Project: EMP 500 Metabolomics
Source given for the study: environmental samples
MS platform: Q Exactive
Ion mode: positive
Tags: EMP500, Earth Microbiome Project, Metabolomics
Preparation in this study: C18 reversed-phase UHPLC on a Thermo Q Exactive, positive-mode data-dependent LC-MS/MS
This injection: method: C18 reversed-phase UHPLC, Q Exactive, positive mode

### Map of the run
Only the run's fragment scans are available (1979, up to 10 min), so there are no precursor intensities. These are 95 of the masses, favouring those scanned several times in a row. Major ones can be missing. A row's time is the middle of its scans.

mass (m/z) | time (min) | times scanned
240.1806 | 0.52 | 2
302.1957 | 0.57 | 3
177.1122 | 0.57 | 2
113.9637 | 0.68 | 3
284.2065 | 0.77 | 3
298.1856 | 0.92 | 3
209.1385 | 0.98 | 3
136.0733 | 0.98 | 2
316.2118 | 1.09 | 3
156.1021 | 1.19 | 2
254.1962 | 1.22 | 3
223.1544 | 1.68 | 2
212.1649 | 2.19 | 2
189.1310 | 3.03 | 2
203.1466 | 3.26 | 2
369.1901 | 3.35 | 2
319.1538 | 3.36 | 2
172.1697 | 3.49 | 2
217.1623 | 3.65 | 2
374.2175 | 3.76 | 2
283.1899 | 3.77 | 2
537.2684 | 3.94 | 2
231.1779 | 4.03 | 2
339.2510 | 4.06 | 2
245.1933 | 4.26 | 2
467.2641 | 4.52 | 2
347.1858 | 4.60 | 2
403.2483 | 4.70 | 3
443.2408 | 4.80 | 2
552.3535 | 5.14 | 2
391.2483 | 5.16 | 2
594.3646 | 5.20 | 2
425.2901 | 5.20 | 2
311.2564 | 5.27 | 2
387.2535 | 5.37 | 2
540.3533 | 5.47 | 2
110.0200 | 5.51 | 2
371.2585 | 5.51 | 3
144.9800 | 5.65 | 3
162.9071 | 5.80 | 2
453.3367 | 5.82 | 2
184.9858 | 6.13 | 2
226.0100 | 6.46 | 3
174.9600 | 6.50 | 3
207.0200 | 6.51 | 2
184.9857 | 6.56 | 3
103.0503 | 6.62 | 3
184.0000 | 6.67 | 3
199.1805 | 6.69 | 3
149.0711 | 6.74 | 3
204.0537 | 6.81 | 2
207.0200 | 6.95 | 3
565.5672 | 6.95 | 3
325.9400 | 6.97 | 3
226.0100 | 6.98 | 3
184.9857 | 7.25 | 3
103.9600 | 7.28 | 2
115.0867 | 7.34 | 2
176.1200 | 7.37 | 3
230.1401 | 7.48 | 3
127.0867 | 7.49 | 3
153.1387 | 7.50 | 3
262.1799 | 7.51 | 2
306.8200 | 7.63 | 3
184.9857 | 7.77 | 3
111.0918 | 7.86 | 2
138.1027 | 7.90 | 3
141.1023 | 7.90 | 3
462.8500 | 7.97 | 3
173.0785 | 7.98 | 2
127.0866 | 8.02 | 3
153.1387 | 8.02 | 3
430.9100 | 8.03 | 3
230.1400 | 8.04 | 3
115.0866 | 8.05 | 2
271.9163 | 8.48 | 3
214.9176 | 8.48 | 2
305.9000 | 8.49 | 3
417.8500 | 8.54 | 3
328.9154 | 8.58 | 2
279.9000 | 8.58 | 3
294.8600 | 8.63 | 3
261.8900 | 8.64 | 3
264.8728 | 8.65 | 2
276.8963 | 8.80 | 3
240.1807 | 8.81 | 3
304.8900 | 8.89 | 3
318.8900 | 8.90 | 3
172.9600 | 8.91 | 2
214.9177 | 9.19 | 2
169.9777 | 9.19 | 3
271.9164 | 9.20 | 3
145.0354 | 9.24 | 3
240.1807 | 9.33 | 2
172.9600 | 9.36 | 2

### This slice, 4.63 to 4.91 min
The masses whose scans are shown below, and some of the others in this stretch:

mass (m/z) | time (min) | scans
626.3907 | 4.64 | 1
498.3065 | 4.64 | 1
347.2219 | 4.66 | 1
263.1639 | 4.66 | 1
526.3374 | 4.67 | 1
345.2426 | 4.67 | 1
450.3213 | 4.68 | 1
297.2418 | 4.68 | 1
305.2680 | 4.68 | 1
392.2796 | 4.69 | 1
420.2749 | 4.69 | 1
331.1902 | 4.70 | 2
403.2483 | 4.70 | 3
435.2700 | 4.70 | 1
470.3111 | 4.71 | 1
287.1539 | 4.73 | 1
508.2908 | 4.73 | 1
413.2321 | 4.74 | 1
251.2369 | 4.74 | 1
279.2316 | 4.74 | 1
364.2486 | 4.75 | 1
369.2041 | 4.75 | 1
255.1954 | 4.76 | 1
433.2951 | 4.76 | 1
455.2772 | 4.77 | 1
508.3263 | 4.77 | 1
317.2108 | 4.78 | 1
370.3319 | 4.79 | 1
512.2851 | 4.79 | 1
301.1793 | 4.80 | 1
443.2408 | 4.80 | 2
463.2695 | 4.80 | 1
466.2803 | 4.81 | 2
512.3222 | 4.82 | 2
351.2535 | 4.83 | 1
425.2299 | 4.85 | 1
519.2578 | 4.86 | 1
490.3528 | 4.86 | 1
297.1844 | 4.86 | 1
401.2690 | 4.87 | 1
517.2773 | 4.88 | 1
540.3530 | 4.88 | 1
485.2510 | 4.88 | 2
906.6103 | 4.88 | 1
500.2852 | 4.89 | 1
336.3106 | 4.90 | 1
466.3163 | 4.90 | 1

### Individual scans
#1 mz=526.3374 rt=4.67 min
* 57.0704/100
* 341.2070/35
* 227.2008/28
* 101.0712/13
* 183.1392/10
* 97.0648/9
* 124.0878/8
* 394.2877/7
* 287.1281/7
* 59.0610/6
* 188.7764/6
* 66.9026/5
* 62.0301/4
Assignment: Ion formula probably C28H48NO8+. This scan alone may not settle the call.
Peak formulas, by exact mass:
287.1281 = C17H19O4+
227.2008 = C14H27O2+
183.1392 = C11H19O2+
97.0648 = C6H9O+
57.0704 = C4H9+

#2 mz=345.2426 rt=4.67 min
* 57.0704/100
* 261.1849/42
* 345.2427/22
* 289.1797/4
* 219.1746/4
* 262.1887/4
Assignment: Likely formula C22H32O3 ([M+H]+, ion C22H33O3+).
Peak formulas, by exact mass:
345.2427 = precursor
289.1797 = C18H25O3+ (loss of C4H8)
261.1849 = C17H25O2+ (loss of C5H8O)
219.1746 = C15H23O+ (loss of C7H10O2)
57.0704 = C4H9+

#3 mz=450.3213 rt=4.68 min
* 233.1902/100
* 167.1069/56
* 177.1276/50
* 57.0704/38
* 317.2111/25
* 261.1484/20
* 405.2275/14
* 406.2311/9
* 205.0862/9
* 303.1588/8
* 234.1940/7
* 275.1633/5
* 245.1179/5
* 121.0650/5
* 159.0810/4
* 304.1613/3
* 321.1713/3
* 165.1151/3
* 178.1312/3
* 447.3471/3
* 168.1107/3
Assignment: Likely formula C26H40O5 ([M+NH4]+, ion C26H44NO5+).
Peak formulas, by exact mass:
317.2111 = C20H29O3+ (loss of C6H15NO2)
275.1633 = C17H23O3+ (loss of C9H21NO2)
261.1484 = C16H21O3+ (loss of C10H23NO2)
245.1179 = C15H17O3+
233.1902 = C16H25O+
205.0862 = C12H13O3+
177.1276 = C12H17O+
167.1069 = C10H15O2+
159.0810 = C11H11O+
121.0650 = C8H9O+
57.0704 = C4H9+

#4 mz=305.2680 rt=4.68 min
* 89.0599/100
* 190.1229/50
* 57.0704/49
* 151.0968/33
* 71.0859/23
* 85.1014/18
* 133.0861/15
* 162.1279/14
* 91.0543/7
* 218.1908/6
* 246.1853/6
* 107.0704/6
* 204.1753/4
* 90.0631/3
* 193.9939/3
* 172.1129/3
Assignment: Tentatively 2-[2-(2-undecoxyethoxy)ethoxy]ethanol, CCCCCCCCCCCOCCOCCOCCO or a related isomer (C17H36O4, [M+H]+). Likely class: Organooxygen compounds.
Peak formulas, by exact mass:
151.0968 = C6H15O4+ (loss of C11H22)
107.0704 = C4H11O3+ (loss of C13H26O)
91.0543 = C7H7+
85.1014 = C6H13+
71.0859 = C5H11+
57.0704 = C4H9+

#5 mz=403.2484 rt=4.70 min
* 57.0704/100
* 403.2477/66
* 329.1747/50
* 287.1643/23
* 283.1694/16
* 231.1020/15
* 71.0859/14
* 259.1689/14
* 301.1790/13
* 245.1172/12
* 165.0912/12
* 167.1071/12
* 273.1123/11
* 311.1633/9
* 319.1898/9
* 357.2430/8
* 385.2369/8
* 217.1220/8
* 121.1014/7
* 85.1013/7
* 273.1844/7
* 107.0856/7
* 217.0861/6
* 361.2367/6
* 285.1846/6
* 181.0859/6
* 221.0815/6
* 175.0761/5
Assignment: Composition C24H35O5+; not identified further.
Peak formulas, by exact mass:
403.2477 = precursor
385.2369 = C24H33O4+ (loss of H2O)
361.2367 = C22H33O4+ (loss of C2H2O)
357.2430 = C23H33O3+ (loss of CH2O2)
329.1747 = C20H25O4+ (loss of C4H10O)
319.1898 = C19H27O4+ (loss of C5H8O)
301.1790 = C19H25O3+ (loss of C5H10O2)
287.1643 = C18H23O3+ (loss of C6H12O2)
285.1846 = C19H25O2+ (loss of C5H10O3)
283.1694 = C19H23O2+ (loss of C5H12O3)
273.1844 = C18H25O2+ (loss of C6H10O3)
273.1123 = C16H17O4+ (loss of C8H18O)
259.1689 = C17H23O2+ (loss of C7H12O3)
245.1172 = C15H17O3+ (loss of C9H18O2)
231.1020 = C14H15O3+ (loss of C10H20O2)
221.0815 = C12H13O4+ (loss of C12H22O)
217.1220 = C14H17O2+ (loss of C10H18O3)
217.0861 = C13H13O3+ (loss of C11H22O2)
181.0859 = C10H13O3+
175.0761 = C11H11O2+
167.1071 = C10H15O2+
165.0912 = C10H13O2+
121.1014 = C9H13+
107.0856 = C8H11+
85.1013 = C6H13+
71.0859 = C5H11+
57.0704 = C4H9+

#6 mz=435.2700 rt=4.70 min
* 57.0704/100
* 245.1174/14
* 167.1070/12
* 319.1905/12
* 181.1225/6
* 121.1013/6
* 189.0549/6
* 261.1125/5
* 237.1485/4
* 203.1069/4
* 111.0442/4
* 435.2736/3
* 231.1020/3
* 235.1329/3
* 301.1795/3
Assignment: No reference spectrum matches. No formula scored well. Low-mass fragments fit 121.1013 C9H13+, 57.0704 C4H9+.

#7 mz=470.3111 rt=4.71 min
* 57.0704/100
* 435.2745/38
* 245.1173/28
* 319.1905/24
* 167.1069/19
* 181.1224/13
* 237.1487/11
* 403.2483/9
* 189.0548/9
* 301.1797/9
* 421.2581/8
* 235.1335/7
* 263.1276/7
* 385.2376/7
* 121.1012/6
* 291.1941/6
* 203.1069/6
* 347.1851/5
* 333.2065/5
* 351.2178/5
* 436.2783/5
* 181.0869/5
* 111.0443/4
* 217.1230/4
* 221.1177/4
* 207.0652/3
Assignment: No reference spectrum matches. No formula scored well. Losses from the precursor: H2O + NH3 to 435.2745. Low-mass fragments fit 121.1012 C9H13+, 57.0704 C4H9+.

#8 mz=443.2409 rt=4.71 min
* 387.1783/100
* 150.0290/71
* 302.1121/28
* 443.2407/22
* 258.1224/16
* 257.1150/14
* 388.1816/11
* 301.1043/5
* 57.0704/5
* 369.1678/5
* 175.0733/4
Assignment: Likely formula C24H36O6 ([M+Na]+, ion C24H36NaO6+).
Peak formulas, by exact mass:
443.2407 = precursor
387.1783 = C20H28NaO6+ (loss of C4H8)
369.1678 = C20H26NaO5+ (loss of C4H10O)
302.1121 = C15H19NaO5+•
301.1043 = C15H18NaO5+ (loss of C9H18O)
258.1224 = C14H19NaO3+•
257.1150 = C14H18NaO3+ (loss of C10H18O3)
57.0704 = C4H9+

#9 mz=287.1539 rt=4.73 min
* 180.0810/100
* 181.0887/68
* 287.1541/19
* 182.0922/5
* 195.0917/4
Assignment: Likely formula C20H18N2 ([M+H]+, ion C20H19N2+).
Peak formulas, by exact mass:
287.1541 = precursor
195.0917 = C13H11N2+ (loss of C7H8)
181.0887 = C13H11N+•
180.0810 = C13H10N+ (loss of C7H9N)

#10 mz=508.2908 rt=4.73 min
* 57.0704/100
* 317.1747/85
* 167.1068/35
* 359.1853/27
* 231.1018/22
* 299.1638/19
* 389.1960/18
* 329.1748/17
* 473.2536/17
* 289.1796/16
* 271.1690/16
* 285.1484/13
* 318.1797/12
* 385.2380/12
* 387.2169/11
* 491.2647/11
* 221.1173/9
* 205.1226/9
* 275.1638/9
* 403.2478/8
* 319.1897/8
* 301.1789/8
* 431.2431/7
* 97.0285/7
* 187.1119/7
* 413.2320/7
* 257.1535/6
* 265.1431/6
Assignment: Likely formula C27H38O8 ([M+NH4]+, ion C27H42NO8+).
Peak formulas, by exact mass:
491.2647 = C27H39O8+ (loss of NH3)
473.2536 = C27H37O7+ (loss of H2O + NH3)
431.2431 = C25H35O6+ (loss of C2H7NO2)
413.2320 = C25H33O5+
403.2478 = C24H35O5+ (loss of C3H7NO3)
389.1960 = C22H29O6+ (loss of C5H13NO2)
387.2169 = C23H31O5+ (loss of C4H11NO3)
385.2380 = C24H33O4+ (loss of C3H9NO4)
359.1853 = C21H27O5+ (loss of C6H15NO3)
329.1748 = C20H25O4+ (loss of C7H17NO4)
319.1897 = C19H27O4+ (loss of C8H15NO4)
317.1747 = C19H25O4+ (loss of C8H17NO4)
301.1789 = C19H25O3+
299.1638 = C19H23O3+
289.1796 = C18H25O3+
285.1484 = C18H21O3+
275.1638 = C17H23O3+
271.1690 = C18H23O2+
265.1431 = C15H21O4+
257.1535 = C17H21O2+
231.1018 = C14H15O3+
221.1173 = C13H17O3+
205.1226 = C13H17O2+
187.1119 = C13H15O+
167.1068 = C10H15O2+
97.0285 = C5H5O2+
57.0704 = C4H9+

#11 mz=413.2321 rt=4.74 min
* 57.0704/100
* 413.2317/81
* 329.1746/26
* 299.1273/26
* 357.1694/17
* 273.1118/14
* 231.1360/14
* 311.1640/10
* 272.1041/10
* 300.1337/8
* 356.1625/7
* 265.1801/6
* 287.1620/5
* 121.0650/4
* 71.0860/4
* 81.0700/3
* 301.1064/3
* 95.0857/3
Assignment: Composition C25H33O5+; not identified further.
Peak formulas, by exact mass:
413.2317 = precursor
357.1694 = C21H25O5+ (loss of C4H8)
329.1746 = C20H25O4+ (loss of C5H8O)
311.1640 = C20H23O3+ (loss of C5H10O2)
299.1273 = C18H19O4+ (loss of C7H14O)
273.1118 = C16H17O4+ (loss of C9H16O)
272.1041 = C16H16O4+•
265.1801 = C16H25O3+ (loss of C9H8O2)
57.0704 = C4H9+

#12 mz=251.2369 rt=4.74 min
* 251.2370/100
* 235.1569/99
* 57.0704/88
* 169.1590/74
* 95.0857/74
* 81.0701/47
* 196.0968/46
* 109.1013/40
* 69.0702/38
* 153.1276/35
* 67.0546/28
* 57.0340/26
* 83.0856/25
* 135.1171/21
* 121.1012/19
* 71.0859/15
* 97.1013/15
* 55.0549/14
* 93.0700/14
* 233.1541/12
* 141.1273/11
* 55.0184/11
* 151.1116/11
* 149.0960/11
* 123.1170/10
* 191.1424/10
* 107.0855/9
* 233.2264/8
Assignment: Likely formula C17H30O ([M+H]+, ion C17H31O+). Likely class: Organooxygen compounds.
Peak formulas, by exact mass:
251.2370 = precursor
233.2264 = C17H29+ (loss of H2O)
169.1590 = C11H21O+ (loss of C6H10)
153.1276 = C10H17O+ (loss of C7H14)
151.1116 = C10H15O+ (loss of C7H16)
141.1273 = C9H17O+ (loss of C8H14)
135.1171 = C10H15+ (loss of C7H16O)
123.1170 = C9H15+ (loss of C8H16O)
121.1012 = C9H13+ (loss of C8H18O)
109.1013 = C8H13+ (loss of C9H18O)
107.0855 = C8H11+ (loss of C9H20O)
97.1013 = C7H13+ (loss of C10H18O)
95.0857 = C7H11+ (loss of C10H20O)
93.0700 = C7H9+ (loss of C10H22O)
83.0856 = C6H11+ (loss of C11H20O)
81.0701 = C6H9+ (loss of C11H22O)
71.0859 = C5H11+ (loss of C12H20O)
69.0702 = C5H9+ (loss of C12H22O)
67.0546 = C5H7+ (loss of C12H24O)
57.0704 = C4H9+ (loss of C13H22O)
57.0340 = C3H5O+ (loss of C14H26)
55.0549 = C4H7+ (loss of C13H24O)
55.0184 = C3H3O+ (loss of C14H28)
Possible structures for C17H30O [M+H]+ (probability):
CCCCCCCCC(=O)C=CC1CCCCC1 (in silico): 11%
not listed: 89%

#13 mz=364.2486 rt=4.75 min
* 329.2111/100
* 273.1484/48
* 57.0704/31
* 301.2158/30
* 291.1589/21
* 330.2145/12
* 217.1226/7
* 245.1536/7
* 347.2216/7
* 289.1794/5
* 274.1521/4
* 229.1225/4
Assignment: Likely formula C21H30O4 ([M+NH4]+, ion C21H34NO4+).
Peak formulas, by exact mass:
347.2216 = C21H31O4+ (loss of NH3)
329.2111 = C21H29O3+ (loss of H2O + NH3)
301.2158 = C20H29O2+ (loss of CH5NO2)
291.1589 = C17H23O4+ (loss of C4H11N)
289.1794 = C18H25O3+ (loss of C3H9NO)
245.1536 = C16H21O2+ (loss of C5H13NO2)
217.1226 = C14H17O2+ (loss of C7H17NO2)
57.0704 = C4H9+

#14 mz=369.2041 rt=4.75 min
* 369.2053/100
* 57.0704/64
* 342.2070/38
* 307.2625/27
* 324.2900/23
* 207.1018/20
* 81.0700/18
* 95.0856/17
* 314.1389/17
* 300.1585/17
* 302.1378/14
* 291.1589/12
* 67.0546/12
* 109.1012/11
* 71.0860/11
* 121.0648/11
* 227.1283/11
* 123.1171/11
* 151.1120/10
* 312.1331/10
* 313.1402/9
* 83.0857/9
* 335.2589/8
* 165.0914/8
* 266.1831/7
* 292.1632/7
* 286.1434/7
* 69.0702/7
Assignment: Comes out with scan 13, and the two masses fit one molecule, C21H30O4, as [M+NH4]+ there and [M+Na]+ here. That would make the ion C21H30NaO4+.
Peak formulas, by exact mass:
369.2053 = precursor
313.1402 = C17H22NaO4+ (loss of C4H8)
312.1331 = C17H21NaO4+•
227.1283 = C12H19O4+ (loss of C9H11Na)
207.1018 = C12H15O3+ (loss of C9H15NaO)
165.0914 = C10H13O2+
151.1120 = C10H15O+
123.1171 = C9H15+
121.0648 = C8H9O+
109.1012 = C8H13+
95.0856 = C7H11+
83.0857 = C6H11+
81.0700 = C6H9+
71.0860 = C5H11+
69.0702 = C5H9+
67.0546 = C5H7+
57.0704 = C4H9+

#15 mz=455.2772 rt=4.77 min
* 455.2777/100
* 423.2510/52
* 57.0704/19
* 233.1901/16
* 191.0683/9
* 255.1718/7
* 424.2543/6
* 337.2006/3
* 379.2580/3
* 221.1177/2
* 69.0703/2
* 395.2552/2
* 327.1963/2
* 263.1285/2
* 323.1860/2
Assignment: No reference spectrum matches. Formula candidates: C23H39N2O7+ 0.16; C26H40NaO5+ 0.10. Losses from the precursor: CH4O to 423.2510. Low-mass fragments fit 57.0704 C4H9+.

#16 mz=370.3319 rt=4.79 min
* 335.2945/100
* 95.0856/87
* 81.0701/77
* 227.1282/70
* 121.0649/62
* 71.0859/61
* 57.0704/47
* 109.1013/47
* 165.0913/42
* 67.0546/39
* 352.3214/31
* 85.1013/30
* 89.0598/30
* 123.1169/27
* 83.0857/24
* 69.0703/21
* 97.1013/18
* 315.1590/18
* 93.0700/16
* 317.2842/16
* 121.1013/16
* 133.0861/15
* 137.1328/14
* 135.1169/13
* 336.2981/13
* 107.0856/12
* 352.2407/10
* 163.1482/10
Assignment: Composition C22H44NO3+; not identified further.
Peak formulas, by exact mass:
352.3214 = C22H42NO2+ (loss of H2O)
335.2945 = C22H39O2+ (loss of H2O + NH3)
317.2842 = C22H37O+ (loss of 2 H2O + NH3)
165.0913 = C10H13O2+
163.1482 = C12H19+
137.1328 = C10H17+
135.1169 = C10H15+
123.1169 = C9H15+
121.1013 = C9H13+
121.0649 = C8H9O+
109.1013 = C8H13+
107.0856 = C8H11+
97.1013 = C7H13+
95.0856 = C7H11+
93.0700 = C7H9+
85.1013 = C6H13+
83.0857 = C6H11+
81.0701 = C6H9+
71.0859 = C5H11+
69.0703 = C5H9+
67.0546 = C5H7+
57.0704 = C4H9+

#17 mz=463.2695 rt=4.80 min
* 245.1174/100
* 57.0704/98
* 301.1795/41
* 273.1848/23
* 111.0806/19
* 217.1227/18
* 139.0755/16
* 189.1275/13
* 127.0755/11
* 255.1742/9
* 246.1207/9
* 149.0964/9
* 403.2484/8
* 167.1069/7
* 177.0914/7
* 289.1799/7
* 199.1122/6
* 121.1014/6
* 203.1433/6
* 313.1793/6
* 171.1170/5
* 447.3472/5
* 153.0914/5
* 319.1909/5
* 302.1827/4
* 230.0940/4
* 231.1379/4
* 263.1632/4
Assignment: Ion formula probably C26H39O7+.
Peak formulas, by exact mass:
403.2484 = C24H35O5+ (loss of C2H4O2)
319.1909 = C19H27O4+ (loss of C7H12O3)
313.1793 = C20H25O3+ (loss of C6H14O4)
301.1795 = C19H25O3+ (loss of C7H14O4)
289.1799 = C18H25O3+ (loss of C8H14O4)
273.1848 = C18H25O2+ (loss of C8H14O5)
263.1632 = C16H23O3+
255.1742 = C18H23O+
245.1174 = C15H17O3+
231.1379 = C15H19O2+
217.1227 = C14H17O2+
203.1433 = C14H19O+
199.1122 = C14H15O+
189.1275 = C13H17O+
177.0914 = C11H13O2+
171.1170 = C13H15+
167.1069 = C10H15O2+
153.0914 = C9H13O2+
149.0964 = C10H13O+
139.0755 = C8H11O2+
127.0755 = C7H11O2+
121.1014 = C9H13+
111.0806 = C7H11O+
57.0704 = C4H9+

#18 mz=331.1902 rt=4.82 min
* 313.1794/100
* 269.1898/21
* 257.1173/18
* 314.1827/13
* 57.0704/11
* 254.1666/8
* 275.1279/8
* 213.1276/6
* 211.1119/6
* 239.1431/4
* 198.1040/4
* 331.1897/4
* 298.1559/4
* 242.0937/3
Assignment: Likely formula C20H26O4 ([M+H]+, ion C20H27O4+).
Peak formulas, by exact mass:
331.1897 = precursor
313.1794 = C20H25O3+ (loss of H2O)
275.1279 = C16H19O4+ (loss of C4H8)
269.1898 = C19H25O+ (loss of CH2O3)
257.1173 = C16H17O3+ (loss of C4H10O)
213.1276 = C15H17O+ (loss of C5H10O3)
211.1119 = C15H15O+ (loss of C5H12O3)
57.0704 = C4H9+

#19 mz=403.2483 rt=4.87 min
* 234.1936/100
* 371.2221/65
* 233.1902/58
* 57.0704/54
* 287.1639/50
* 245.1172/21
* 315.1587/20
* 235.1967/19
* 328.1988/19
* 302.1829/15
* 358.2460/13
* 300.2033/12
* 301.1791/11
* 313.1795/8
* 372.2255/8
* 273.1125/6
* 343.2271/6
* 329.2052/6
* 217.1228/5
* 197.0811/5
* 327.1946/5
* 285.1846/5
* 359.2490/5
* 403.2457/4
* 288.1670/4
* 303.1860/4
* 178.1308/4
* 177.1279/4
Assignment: Ion formula probably C24H35O5+.
Peak formulas, by exact mass:
403.2457 = precursor
371.2221 = C23H31O4+ (loss of CH4O)
343.2271 = C22H31O3+ (loss of C2H4O2)
327.1946 = C21H27O3+ (loss of C3H8O2)
315.1587 = C19H23O4+ (loss of C5H12O)
313.1795 = C20H25O3+ (loss of C4H10O2)
301.1791 = C19H25O3+ (loss of C5H10O2)
287.1639 = C18H23O3+ (loss of C6H12O2)
285.1846 = C19H25O2+ (loss of C5H10O3)
273.1125 = C16H17O4+ (loss of C8H18O)
245.1172 = C15H17O3+ (loss of C9H18O2)
233.1902 = C16H25O+ (loss of C8H10O4)
217.1228 = C14H17O2+ (loss of C10H18O3)
197.0811 = C10H13O4+
57.0704 = C4H9+

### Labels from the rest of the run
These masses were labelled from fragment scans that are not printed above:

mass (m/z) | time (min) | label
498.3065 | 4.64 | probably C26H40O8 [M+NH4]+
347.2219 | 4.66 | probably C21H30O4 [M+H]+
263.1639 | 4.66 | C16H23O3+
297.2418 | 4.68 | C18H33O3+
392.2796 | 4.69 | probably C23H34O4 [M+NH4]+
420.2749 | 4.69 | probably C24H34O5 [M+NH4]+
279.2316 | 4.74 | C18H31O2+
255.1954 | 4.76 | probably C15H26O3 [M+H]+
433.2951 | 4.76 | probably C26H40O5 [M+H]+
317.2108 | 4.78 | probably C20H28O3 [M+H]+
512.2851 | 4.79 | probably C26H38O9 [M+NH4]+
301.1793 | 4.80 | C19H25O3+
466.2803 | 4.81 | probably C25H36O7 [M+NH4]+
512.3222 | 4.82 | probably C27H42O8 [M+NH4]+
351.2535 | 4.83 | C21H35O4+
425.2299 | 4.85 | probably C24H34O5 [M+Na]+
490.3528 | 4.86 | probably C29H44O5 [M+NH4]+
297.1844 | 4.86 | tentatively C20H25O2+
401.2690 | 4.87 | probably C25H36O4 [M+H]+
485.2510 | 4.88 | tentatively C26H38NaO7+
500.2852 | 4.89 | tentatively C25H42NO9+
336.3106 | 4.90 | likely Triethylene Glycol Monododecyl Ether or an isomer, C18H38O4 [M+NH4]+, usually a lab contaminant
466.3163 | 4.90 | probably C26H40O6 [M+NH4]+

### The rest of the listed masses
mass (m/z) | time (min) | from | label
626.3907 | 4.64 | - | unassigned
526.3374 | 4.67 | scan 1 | tentatively C28H48NO8+
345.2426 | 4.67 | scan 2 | probably C22H32O3 [M+H]+
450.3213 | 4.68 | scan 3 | probably C26H40O5 [M+NH4]+
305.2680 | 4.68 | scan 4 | tentatively 2-[2-(2-undecoxyethoxy)ethoxy]ethanol or an isomer, C17H36O4 [M+H]+, usually a lab contaminant
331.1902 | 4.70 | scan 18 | probably C20H26O4 [M+H]+
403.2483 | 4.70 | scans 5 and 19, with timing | probably [M+H]+ of the molecule that gives 420.2749 (C24H34O5)
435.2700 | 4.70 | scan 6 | unassigned
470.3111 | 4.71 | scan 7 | unassigned
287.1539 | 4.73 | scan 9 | probably C20H18N2 [M+H]+
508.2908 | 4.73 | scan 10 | probably C27H38O8 [M+NH4]+
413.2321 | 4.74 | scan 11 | C25H33O5+
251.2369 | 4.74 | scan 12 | probably C17H30O [M+H]+
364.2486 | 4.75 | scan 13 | probably C21H30O4 [M+NH4]+
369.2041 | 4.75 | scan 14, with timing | probably [M+Na]+ of the molecule that gives 364.2486 (C21H30O4)
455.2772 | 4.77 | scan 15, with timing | probably [M+Na]+ of the molecule that gives 433.2951 (C26H40O5)
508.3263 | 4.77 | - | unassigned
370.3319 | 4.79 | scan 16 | C22H44NO3+
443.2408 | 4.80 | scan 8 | probably C24H36O6 [M+Na]+
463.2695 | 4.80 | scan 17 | tentatively C26H39O7+
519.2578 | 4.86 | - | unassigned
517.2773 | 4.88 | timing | probably [M+Na]+ of the molecule that gives 512.3222 (C27H42O8)
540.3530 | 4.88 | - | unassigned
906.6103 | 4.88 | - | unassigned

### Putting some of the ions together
- At 4.69 min, 2 masses probably come from one molecule, C24H34O5: 420.2749 [M+NH4]+ and 403.2483 [M+H]+.
- At 4.75 min, 2 masses probably come from one molecule, C21H30O4: 364.2486 [M+NH4]+ and 369.2041 [M+Na]+.
- At 4.76 min, 2 masses probably come from one molecule, C26H40O5: 433.2951 [M+H]+ and 455.2772 [M+Na]+.
- At 4.82 min, 2 masses probably come from one molecule, C27H42O8: 512.3222 [M+NH4]+ and 517.2773 [M+Na]+.